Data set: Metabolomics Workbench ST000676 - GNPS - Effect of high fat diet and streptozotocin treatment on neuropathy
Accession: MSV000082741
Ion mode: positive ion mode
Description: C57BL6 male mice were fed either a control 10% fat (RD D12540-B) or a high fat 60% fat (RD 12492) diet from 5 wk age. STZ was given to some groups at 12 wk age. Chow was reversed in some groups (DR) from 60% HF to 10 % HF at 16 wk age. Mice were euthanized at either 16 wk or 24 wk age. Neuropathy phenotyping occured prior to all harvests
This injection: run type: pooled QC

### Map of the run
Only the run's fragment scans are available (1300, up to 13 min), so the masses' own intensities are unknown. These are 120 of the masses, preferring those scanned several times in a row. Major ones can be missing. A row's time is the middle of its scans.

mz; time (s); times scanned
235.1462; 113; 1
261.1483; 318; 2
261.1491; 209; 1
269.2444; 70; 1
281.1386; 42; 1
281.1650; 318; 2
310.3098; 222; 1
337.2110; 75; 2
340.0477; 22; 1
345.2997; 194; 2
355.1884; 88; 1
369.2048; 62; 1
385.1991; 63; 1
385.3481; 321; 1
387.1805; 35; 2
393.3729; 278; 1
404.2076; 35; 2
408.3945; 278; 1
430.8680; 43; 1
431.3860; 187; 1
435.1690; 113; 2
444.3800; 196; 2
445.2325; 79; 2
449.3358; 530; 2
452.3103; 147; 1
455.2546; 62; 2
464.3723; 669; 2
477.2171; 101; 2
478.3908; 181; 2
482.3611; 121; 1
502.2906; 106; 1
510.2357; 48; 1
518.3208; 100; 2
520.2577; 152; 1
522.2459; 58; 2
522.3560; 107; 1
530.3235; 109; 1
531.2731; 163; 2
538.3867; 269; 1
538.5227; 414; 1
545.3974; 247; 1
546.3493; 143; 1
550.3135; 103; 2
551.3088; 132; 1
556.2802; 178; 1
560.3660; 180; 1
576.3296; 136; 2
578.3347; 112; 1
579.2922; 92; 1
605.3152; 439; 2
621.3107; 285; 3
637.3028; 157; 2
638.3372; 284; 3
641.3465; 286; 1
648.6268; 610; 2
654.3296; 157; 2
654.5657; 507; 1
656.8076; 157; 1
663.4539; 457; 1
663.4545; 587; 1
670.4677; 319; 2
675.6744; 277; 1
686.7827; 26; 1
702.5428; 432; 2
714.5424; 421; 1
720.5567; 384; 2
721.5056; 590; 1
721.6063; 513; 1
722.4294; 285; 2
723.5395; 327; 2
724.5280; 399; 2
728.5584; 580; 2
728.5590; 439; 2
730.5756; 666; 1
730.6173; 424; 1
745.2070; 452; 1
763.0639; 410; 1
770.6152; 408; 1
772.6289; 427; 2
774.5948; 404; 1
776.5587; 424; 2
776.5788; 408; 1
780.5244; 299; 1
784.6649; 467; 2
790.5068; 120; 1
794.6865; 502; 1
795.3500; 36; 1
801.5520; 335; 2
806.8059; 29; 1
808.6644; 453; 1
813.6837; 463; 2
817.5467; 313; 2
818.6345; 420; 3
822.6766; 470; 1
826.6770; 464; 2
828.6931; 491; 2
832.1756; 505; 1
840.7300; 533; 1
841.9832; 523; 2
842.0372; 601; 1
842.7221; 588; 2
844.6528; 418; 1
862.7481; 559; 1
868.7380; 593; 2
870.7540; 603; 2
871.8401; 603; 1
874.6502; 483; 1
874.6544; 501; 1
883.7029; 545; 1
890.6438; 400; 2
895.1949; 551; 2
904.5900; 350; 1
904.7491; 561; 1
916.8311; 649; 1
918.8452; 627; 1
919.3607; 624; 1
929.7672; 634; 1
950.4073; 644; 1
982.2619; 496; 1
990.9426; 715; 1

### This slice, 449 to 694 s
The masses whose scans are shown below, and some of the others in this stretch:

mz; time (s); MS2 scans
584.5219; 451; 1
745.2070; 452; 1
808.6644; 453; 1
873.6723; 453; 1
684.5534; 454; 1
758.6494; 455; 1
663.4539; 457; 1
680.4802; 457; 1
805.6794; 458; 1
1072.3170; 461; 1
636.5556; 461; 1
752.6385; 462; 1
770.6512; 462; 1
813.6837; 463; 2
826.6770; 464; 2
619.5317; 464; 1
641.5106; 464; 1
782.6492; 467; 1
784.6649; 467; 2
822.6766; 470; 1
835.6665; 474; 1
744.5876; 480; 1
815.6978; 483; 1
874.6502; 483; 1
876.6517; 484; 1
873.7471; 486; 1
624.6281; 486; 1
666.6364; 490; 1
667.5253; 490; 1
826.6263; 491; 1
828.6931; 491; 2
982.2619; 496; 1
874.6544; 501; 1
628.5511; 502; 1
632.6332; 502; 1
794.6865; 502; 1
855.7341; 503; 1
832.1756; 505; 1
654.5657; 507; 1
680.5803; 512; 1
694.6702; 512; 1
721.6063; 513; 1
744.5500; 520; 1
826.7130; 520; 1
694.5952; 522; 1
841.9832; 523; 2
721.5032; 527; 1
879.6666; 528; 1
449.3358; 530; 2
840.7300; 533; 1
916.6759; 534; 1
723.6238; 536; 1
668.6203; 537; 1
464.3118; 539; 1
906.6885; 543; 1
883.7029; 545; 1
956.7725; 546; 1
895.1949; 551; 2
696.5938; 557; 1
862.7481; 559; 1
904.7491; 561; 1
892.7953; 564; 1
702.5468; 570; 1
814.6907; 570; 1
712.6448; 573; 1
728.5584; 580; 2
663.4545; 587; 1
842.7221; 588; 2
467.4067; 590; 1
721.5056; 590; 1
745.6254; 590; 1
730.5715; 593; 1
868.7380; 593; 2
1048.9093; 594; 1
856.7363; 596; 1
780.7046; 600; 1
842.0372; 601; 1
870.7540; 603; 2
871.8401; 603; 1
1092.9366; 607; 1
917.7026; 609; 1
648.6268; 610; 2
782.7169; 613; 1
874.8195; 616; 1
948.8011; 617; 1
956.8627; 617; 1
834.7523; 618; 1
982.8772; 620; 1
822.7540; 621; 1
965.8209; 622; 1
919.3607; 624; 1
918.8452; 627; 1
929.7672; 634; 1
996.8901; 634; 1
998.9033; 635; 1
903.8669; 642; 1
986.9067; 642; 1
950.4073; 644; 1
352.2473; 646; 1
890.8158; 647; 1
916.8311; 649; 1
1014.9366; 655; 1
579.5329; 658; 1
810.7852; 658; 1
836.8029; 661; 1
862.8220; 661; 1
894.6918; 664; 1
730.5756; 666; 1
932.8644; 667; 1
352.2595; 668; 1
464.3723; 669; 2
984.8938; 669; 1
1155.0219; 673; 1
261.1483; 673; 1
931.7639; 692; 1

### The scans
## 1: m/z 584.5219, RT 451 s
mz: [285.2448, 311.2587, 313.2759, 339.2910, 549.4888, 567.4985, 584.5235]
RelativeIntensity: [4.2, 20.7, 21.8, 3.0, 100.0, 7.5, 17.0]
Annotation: The ion is C35H70NO5+.
Fragment ions:
  311.2587 = C19H35O3+
  313.2759 = C22H35N+•
  549.4888 = C35H65O4+ loss of H2O + NH3
  567.4985 = C35H67O5+ loss of NH3
  584.5235 = C35H70NO5+ precursor

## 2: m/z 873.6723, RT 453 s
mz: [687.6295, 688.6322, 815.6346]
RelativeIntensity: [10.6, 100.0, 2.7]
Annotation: Tentative composition C46H95N2NaO9P+. This ion alone may not settle the call.

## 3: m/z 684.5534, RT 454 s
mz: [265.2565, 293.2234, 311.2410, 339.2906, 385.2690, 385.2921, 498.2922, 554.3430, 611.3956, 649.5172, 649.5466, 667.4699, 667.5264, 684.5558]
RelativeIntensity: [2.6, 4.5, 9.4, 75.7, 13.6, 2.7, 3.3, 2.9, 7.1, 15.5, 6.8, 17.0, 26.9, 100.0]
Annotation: Tentative composition C43H74NO5+.
Fragment ions:
  339.2906 = C21H39O3+
  649.5172 = C43H69O4+ loss of H2O + NH3
  667.5264 = C43H71O5+ loss of NH3
  684.5558 = C43H74NO5+ precursor

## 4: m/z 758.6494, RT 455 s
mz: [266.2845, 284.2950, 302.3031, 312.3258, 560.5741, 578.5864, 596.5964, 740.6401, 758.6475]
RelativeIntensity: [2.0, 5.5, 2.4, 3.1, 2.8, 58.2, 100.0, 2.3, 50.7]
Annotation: Probably HexCer 38:0;O2, C44H87NO8, as [M+H]+.
Fragment ions:
  284.2950 = C18H38NO+
  578.5864 = C38H76NO2+ loss of C6H12O6
  596.5964 = C38H78NO3+ loss of C6H10O5
  758.6475 = C44H88NO8+ precursor

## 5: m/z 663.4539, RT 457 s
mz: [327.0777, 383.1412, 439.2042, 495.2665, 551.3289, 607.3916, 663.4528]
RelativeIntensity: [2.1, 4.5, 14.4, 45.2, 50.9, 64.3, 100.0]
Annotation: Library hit: Tris(2,4-di-tert-butylphenyl)phosphate; C42H63O4P; [M+H]+; CC(C)(C)c1ccc(OP(=O)(Oc2ccc(C(C)(C)C)cc2C(C)(C)C)Oc2ccc(C(C)(C)C)cc2C(C)(C)C)c(C(C)(C)C)c1.
Fragment ions:
  383.1412 = C22H24O4P+
  439.2042 = C26H32O4P+
  495.2665 = C30H40O4P+ loss of C12H24
  551.3289 = C34H48O4P+ loss of C8H16
  607.3916 = C38H56O4P+ loss of C4H8
  663.4528 = C42H64O4P+ precursor

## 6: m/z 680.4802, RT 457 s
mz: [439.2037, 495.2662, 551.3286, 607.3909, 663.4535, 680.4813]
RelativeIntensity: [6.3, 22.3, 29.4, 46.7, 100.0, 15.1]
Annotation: Comes out with scan 5, and together they fit one molecule, C42H63O4P, as [M+H]+ there and [M+NH4]+ here. Tentatively Tris(2,4-di-tert-butylphenyl)phosphate, CC(C)(C)c1ccc(OP(=O)(Oc2ccc(C(C)(C)C)cc2C(C)(C)C)Oc2ccc(C(C)(C)C)cc2C(C)(C)C)c(C(C)(C)C)c1 (C42H63O4P, [M+NH4]+).
Chance of each structure for C42H63O4P [M+NH4]+:
  Tris(2,4-di-tert-butylphenyl)phosphate, CC(C)(C)c1ccc(OP(=O)(Oc2ccc(C(C)(C)C)cc2C(C)(C)C)Oc2ccc(C(C)(C)C)cc2C(C)(C)C)c(C(C)(C)C)c1 (0.61)
  tris(3,5-ditert-butylphenyl) phosphate, CC(C)(C)c1cc(OP(=O)(Oc2cc(C(C)(C)C)cc(C(C)(C)C)c2)Oc2cc(C(C)(C)C)cc(C(C)(C)C)c2)cc(C(C)(C)C)c1 (0.04)
  none of these (0.35)
Fragment ions:
  439.2037 = C26H32O4P+
  495.2662 = C30H40O4P+ loss of C12H27N
  551.3286 = C34H48O4P+ loss of C8H19N
  607.3909 = C38H56O4P+ loss of C4H11N
  663.4535 = C42H64O4P+ loss of NH3
  680.4813 = C42H67NO4P+ precursor

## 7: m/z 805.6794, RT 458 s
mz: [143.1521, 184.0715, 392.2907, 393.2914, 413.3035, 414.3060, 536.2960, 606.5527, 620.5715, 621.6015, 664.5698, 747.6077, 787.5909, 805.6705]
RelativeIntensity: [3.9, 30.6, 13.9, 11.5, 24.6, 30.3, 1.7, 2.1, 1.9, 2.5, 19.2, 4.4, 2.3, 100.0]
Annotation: Tentative composition C45H94N2O7P+. A better scan would help confirm this.
Fragment ions:
  392.2907 = C20H43NO4P+
  620.5715 = C36H79NO4P+ loss of C9H15NO3
  805.6705 = C45H94N2O7P+ precursor

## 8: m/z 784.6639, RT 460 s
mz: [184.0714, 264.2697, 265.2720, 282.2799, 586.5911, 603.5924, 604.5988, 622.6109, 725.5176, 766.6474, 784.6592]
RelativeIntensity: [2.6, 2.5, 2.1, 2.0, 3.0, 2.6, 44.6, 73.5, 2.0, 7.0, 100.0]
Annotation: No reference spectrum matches. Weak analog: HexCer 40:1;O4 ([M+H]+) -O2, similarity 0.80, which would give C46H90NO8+. No confident formula. Precursor loses C6H10O5 to 622.6109, C6H12O6 to 604.5988.

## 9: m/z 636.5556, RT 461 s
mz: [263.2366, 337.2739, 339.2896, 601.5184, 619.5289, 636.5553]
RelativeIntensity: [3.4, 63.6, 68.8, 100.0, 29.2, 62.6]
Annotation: Level 3: DG 18:1_18:2 | C39H70O5 | [M+NH4]+.
Fragment ions:
  337.2739 = C21H37O3+
  339.2896 = C21H39O3+
  601.5184 = C39H69O4+ loss of H2O + NH3
  619.5289 = C39H71O5+ loss of NH3
  636.5553 = C39H74NO5+ precursor

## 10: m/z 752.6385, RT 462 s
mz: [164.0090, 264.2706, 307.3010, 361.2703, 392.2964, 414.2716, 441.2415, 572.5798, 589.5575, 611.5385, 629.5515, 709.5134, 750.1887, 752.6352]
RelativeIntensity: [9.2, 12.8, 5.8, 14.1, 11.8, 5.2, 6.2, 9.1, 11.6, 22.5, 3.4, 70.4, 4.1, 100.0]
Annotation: The ion is C45H86NO7+. This ion alone may not settle the call.

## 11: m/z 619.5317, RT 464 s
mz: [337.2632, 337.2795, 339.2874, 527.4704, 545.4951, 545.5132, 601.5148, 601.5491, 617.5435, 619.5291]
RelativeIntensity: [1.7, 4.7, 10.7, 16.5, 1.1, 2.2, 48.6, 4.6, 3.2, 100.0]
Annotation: Elutes with scan 9, and together they fit one molecule, C39H70O5, as [M+NH4]+ there and [M+H]+ here. That would make the ion C39H71O5+.
Fragment ions:
  339.2874 = C21H39O3+
  601.5148 = C39H69O4+ loss of H2O
  619.5291 = C39H71O5+ precursor

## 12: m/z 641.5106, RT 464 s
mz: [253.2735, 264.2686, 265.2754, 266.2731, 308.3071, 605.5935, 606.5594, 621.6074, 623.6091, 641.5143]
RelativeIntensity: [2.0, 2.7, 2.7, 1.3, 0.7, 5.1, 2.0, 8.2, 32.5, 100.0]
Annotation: Elutes with scan 9, and the two masses fit one molecule, C39H70O5, as [M+NH4]+ there and [M+Na]+ here. That would make the ion C39H70NaO5+.

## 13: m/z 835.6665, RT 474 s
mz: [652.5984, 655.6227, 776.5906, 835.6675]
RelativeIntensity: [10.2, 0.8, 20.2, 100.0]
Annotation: Probably SM 42:2;O2, C47H93N2O6P, as [M+Na]+.
Fragment ions:
  776.5906 = C44H84NNaO6P+ loss of C3H9N
  835.6675 = C47H93N2NaO6P+ precursor

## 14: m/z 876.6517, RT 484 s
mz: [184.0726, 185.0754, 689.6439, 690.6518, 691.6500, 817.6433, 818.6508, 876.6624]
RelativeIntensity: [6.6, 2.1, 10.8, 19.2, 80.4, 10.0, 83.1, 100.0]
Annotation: Tentative composition C48H93NO10P+. The selected precursor is its M+2 isotope peak.

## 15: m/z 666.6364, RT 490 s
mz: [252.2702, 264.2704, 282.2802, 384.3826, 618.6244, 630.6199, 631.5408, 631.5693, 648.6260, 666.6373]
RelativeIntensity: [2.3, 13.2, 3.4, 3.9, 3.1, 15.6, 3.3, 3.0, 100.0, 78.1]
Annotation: The ion is C42H84NO4+.
Fragment ions:
  630.6199 = C42H80NO2+ loss of 2 H2O
  648.6260 = C42H82NO3+ loss of H2O
  666.6373 = C42H84NO4+ precursor

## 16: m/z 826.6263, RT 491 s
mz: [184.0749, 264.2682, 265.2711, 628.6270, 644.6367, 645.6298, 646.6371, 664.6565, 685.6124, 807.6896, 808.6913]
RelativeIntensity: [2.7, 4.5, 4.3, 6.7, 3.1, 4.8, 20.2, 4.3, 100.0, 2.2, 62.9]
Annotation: Likely formula C47H88NO8P ([M+H]+, ion C47H89NO8P+).
Fragment ions:
  264.2682 = C18H34N+
  664.6565 = C43H86NO3+ loss of C4H3O5P
  685.6124 = C45H81O4+ loss of C2H8NO4P

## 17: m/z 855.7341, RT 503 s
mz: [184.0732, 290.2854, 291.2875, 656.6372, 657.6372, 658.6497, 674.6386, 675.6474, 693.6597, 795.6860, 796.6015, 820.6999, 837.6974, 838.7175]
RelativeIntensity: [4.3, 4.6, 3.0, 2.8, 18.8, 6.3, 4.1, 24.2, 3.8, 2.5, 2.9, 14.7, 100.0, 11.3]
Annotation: Tentative composition C50H99N2O8+. This ion alone may not settle the call.

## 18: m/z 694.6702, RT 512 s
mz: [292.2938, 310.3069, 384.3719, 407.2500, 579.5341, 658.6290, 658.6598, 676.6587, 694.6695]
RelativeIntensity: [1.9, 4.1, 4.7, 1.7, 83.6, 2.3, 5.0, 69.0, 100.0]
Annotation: Likely formula C44H87NO4 ([M+H]+, ion C44H88NO4+).
Fragment ions:
  579.5341 = C37H71O4+ loss of C7H17N
  676.6587 = C44H86NO3+ loss of H2O
  694.6695 = C44H88NO4+ precursor

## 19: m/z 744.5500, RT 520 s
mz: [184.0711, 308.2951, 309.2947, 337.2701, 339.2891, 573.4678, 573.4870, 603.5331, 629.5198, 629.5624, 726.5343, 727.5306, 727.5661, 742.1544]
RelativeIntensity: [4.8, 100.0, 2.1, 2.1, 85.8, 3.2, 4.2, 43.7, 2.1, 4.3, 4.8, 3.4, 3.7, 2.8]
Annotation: Lipid: PE 36:2 (C41H78NO8P, [M+H]+).
Fragment ions:
  308.2951 = C20H38NO+
  339.2891 = C21H39O3+
  573.4870 = C37H65O4+
  603.5331 = C39H71O4+ loss of C2H8NO4P
  629.5624 = C38H78O4P+ loss of C3HNO4

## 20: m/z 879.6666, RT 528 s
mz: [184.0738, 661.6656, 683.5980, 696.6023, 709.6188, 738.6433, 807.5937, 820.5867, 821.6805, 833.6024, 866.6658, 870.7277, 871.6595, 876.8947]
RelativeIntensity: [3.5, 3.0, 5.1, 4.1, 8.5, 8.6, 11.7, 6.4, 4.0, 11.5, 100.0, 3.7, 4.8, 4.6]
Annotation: Tentative composition C50H96KO9+. This ion alone may not settle the call.

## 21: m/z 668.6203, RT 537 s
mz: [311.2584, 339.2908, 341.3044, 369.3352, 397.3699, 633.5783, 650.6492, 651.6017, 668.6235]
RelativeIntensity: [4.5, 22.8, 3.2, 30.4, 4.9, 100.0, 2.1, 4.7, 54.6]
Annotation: Precursor ion composition C41H82NO5+; no structure assigned.
Fragment ions:
  311.2584 = C19H35O3+
  369.3352 = C23H45O3+
  633.5783 = C41H77O4+ loss of H2O + NH3
  668.6235 = C41H82NO5+ precursor

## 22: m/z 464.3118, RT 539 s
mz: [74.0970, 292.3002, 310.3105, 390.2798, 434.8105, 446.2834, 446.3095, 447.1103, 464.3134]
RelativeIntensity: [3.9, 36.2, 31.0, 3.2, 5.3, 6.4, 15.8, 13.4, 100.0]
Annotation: Tentative composition C23H47NO6P+. A better scan would help confirm this.
Fragment ions:
  74.0970 = C4H12N+
  292.3002 = C20H38N+ loss of C3H9O6P
  310.3105 = C20H40NO+ loss of C3H7O5P
  464.3134 = C23H47NO6P+ precursor

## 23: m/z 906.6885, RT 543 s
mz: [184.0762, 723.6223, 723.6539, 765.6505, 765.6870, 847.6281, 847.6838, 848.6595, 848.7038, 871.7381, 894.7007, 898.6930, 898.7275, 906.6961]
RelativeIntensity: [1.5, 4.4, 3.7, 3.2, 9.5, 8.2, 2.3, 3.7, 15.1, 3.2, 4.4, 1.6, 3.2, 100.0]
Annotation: Tentative composition C53H97NO8P+. A better scan would help confirm this.
Fragment ions:
  184.0762 = C12H10NO+
  765.6505 = C47H90O5P+ loss of C6H7NO3
  765.6870 = C48H94O4P+ loss of C5H3NO4
  848.6595 = C51H93O7P+•
  906.6961 = C53H97NO8P+ precursor

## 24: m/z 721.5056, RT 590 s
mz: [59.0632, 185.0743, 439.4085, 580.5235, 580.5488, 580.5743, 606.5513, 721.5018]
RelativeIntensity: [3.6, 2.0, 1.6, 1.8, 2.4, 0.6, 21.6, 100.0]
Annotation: Tentative composition C44H70N2O4P+. This ion alone may not settle the call.

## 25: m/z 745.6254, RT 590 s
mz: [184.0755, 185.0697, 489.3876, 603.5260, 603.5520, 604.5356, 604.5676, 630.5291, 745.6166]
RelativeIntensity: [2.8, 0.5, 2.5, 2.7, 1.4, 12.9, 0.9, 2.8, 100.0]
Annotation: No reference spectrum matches. Ranked ion formulas (unconfirmed): C42H86N2O6P+, score 0.08.

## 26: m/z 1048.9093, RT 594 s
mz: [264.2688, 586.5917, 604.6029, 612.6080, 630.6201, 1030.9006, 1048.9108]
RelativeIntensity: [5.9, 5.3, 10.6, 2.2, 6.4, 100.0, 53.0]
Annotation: Tentative composition C64H122NO9+.
Fragment ions:
  264.2688 = C18H34N+
  586.5917 = C40H76NO+
  604.6029 = C40H78NO2+
  630.6201 = C42H80NO2+
  1030.9006 = C64H120NO8+ loss of H2O
  1048.9108 = C64H122NO9+ precursor

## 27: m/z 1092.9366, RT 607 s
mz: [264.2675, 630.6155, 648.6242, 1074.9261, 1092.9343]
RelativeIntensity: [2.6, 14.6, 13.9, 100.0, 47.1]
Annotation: Likely formula C66H125NO10 ([M+H]+, ion C66H126NO10+). Class: Sphingolipids.
Chance of each structure for C66H125NO10 [M+H]+:
  CCCCCCC=CCCCCCCCCCC(=O)OC1C(OCC(NC(=O)C(O)CCCCCCCCCCCCCCCCCCCCCC)C(O)C=CCCCCCCCCCCCCC)OC(CO)C(O)C1O (0.15)
  none of these (0.85)
Fragment ions:
  630.6155 = C42H80NO2+
  648.6242 = C42H82NO3+
  1074.9261 = C66H124NO9+ loss of H2O
  1092.9343 = C66H126NO10+ precursor

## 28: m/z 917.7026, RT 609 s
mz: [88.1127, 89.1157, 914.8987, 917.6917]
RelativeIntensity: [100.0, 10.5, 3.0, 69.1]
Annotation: Tentative composition C57H98KO6+. This ion alone may not settle the call.

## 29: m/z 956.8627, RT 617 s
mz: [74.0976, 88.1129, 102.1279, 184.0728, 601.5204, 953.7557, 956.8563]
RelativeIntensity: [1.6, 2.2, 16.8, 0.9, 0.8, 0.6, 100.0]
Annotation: Tentative composition C61H114NO6+. A better scan would help confirm this.
Fragment ions:
  601.5204 = C39H69O4+
  956.8563 = C61H114NO6+ precursor

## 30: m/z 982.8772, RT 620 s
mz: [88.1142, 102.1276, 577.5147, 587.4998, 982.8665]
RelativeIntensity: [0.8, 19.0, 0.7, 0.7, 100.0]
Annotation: Tentative composition C63H116NO6+.

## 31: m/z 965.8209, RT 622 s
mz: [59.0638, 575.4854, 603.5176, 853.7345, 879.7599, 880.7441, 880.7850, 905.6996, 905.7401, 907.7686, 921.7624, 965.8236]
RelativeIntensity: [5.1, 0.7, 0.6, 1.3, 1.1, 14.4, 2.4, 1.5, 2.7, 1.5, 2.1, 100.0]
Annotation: Tentative composition C61H109N2O6+. This ion alone may not settle the call.

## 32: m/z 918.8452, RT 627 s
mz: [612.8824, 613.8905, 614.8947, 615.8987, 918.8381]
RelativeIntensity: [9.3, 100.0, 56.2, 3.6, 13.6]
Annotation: Tentative composition C58H112NO6+. A better scan would help confirm this. Some main peaks are unassigned, so the spectrum may be mixed.

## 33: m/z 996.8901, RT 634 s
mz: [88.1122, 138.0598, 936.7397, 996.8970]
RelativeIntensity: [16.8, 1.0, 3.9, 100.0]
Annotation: Tentative composition C64H118NO6+. A better scan would help confirm this.

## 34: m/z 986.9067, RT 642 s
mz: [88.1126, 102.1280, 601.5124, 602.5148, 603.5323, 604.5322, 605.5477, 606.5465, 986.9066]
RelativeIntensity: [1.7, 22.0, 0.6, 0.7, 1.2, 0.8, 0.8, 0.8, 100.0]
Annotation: Tentative composition C63H120NO6+.
Fragment ions:
  603.5323 = C39H71O4+
  986.9066 = C63H120NO6+ precursor

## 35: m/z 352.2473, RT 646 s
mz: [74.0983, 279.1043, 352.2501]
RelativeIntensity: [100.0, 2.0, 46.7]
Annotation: The ion is C20H34NO4+. A better scan would help confirm this.

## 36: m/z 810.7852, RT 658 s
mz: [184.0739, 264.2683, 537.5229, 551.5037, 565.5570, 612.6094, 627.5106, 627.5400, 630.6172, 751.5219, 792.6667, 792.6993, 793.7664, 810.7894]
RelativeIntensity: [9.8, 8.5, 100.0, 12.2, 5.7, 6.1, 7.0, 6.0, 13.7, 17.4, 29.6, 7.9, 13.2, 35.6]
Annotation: Likely formula C51H100O5 ([M+NH4]+, ion C51H104NO5+). A better scan would help confirm this.
Fragment ions:
  264.2683 = C18H34N+
  537.5229 = C35H69O3+
  565.5570 = C37H73O3+
  793.7664 = C51H101O5+ loss of NH3
  810.7894 = C51H104NO5+ precursor

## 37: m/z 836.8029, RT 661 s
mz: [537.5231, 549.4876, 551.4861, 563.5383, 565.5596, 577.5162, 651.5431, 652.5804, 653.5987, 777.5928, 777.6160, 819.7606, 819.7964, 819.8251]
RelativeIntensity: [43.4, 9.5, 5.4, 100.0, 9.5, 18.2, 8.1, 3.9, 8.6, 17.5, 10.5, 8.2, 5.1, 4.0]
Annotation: Tentative composition C53H106NO5+.
Fragment ions:
  537.5231 = C35H69O3+
  563.5383 = C37H71O3+

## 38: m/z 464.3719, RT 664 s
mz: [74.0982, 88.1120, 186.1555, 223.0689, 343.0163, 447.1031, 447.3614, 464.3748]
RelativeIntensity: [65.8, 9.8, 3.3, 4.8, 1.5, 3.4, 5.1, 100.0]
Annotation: Tentative composition C28H50NO4+. A better scan would help confirm this.

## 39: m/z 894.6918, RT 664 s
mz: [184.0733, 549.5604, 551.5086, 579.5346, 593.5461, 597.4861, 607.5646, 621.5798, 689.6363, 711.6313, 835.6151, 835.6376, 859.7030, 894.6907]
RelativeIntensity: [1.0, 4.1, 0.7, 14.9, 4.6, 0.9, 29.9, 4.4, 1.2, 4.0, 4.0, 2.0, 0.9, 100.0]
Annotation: Probably PC 42:1, C50H98NO8P, as [M+Na]+.
Fragment ions:
  549.5604 = C37H73O2+
  711.6313 = C47H83O4+
  835.6151 = C47H89NaO8P+ loss of C3H9N
  894.6907 = C50H98NNaO8P+ precursor

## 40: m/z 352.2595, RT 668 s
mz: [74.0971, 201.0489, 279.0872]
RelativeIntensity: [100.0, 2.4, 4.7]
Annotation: Tentative composition C19H34N3O3+.
Fragment ions:
  74.0971 = C4H12N+

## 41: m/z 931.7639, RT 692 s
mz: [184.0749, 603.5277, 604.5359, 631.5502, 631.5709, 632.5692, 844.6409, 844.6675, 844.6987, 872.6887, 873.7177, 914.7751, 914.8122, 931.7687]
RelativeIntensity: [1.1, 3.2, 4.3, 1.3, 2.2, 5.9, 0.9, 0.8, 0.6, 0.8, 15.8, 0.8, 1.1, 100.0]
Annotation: Tentative composition C60H100NO6+. The selected precursor is its M+1 isotope peak.

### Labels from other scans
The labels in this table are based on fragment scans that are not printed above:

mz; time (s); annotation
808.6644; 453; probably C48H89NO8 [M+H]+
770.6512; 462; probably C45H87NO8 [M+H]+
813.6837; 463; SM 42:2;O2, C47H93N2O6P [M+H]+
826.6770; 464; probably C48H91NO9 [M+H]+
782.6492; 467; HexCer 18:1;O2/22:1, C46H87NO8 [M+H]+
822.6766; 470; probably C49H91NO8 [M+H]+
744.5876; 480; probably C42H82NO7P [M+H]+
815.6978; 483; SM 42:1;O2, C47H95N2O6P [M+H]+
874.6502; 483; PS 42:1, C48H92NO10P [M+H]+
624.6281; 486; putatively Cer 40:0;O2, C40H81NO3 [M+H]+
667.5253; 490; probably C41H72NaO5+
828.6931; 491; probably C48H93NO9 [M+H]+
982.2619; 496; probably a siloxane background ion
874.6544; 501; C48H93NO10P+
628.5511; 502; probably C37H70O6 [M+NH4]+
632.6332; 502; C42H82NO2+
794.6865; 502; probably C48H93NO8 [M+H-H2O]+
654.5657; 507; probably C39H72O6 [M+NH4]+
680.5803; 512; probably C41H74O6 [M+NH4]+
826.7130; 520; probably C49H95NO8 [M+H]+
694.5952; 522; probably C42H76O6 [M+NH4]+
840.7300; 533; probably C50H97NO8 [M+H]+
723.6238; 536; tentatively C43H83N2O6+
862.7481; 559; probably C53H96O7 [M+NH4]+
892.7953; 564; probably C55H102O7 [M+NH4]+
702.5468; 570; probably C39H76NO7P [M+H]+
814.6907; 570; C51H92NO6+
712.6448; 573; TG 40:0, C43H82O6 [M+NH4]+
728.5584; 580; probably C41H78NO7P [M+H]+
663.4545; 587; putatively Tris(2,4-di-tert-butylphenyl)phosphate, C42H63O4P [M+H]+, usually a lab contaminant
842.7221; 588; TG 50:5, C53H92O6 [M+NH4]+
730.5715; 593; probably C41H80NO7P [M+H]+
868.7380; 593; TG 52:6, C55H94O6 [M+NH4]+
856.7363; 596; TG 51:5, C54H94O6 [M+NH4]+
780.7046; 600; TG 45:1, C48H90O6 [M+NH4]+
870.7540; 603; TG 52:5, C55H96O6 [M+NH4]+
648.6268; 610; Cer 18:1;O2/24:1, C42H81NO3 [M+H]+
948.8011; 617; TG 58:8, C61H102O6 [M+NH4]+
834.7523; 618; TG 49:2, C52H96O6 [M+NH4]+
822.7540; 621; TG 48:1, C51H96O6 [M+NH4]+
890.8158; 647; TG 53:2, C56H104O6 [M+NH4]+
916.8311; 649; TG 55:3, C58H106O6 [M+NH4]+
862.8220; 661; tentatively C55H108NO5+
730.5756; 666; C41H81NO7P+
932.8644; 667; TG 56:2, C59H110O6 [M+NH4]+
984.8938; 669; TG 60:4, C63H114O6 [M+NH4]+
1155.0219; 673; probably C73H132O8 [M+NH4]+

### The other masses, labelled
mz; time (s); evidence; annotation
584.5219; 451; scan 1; C35H70NO5+
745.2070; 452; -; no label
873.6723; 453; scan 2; tentatively C46H95N2NaO9P+
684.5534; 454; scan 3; tentatively C43H74NO5+
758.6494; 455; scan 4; likely HexCer 38:0;O2, C44H87NO8 [M+H]+
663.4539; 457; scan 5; putatively Tris(2,4-di-tert-butylphenyl)phosphate, C42H63O4P [M+H]+, usually a lab contaminant
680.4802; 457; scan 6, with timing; probably [M+NH4]+ of the molecule that gives 663.4539 (putatively Tris(2,4-di-tert-butylphenyl)phosphate), usually a lab contaminant
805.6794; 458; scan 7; tentatively C45H94N2O7P+
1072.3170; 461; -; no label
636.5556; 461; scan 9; DG 18:1_18:2, C39H70O5 [M+NH4]+
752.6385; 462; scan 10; probably C45H86NO7+
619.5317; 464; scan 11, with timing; probably [M+H]+ of the molecule that gives 636.5556 (DG 18:1_18:2)
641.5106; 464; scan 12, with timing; probably [M+Na]+ of the molecule that gives 636.5556 (DG 18:1_18:2)
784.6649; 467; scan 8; no label
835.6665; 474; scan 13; likely SM 42:2;O2, C47H93N2O6P [M+Na]+
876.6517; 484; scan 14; perhaps an isotope peak of C48H93NO10P+
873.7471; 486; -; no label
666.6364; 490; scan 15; C42H84NO4+
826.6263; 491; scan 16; probably C47H88NO8P [M+H]+
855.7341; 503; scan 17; tentatively C50H99N2O8+
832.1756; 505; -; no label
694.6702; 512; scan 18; probably C44H87NO4 [M+H]+
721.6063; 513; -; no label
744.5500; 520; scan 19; PE 36:2, C41H78NO8P [M+H]+
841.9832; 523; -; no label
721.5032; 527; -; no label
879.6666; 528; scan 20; tentatively C50H96KO9+
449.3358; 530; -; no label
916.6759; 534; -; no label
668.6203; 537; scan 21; C41H82NO5+
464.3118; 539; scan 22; tentatively C23H47NO6P+
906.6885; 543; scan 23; tentatively C53H97NO8P+
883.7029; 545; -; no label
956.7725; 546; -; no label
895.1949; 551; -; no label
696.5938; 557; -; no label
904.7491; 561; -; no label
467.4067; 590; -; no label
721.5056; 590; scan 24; tentatively C44H70N2O4P+
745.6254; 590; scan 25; no label
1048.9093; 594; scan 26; tentatively C64H122NO9+
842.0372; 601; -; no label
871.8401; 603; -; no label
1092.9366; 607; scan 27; probably C66H125NO10 [M+H]+
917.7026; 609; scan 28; tentatively C57H98KO6+
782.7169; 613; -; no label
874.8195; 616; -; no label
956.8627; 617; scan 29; tentatively C61H114NO6+
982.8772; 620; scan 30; tentatively C63H116NO6+
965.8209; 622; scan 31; tentatively C61H109N2O6+
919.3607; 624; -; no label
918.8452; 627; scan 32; tentatively C58H112NO6+ (the spectrum may be mixed)
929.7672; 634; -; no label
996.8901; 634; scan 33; tentatively C64H118NO6+
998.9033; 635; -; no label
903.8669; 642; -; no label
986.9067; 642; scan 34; tentatively C63H120NO6+
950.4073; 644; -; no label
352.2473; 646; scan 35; probably C20H34NO4+
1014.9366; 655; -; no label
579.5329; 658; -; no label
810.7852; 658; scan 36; probably C51H100O5 [M+NH4]+
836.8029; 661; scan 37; tentatively C53H106NO5+
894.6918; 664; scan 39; likely PC 42:1, C50H98NO8P [M+Na]+
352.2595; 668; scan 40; tentatively C19H34N3O3+
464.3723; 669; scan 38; tentatively C28H50NO4+
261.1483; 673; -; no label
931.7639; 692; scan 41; perhaps an isotope peak of C60H100NO6+

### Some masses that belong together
- At 457 s, 2 masses probably come from one molecule, putatively Tris(2,4-di-tert-butylphenyl)phosphate (C42H63O4P), usually a lab contaminant: 663.4539 [M+H]+ and 680.4802 [M+NH4]+.
- At 461 s, 3 masses probably come from one molecule, DG 18:1_18:2 (C39H70O5): 636.5556 [M+NH4]+, 619.5317 [M+H]+ and 641.5106 [M+Na]+.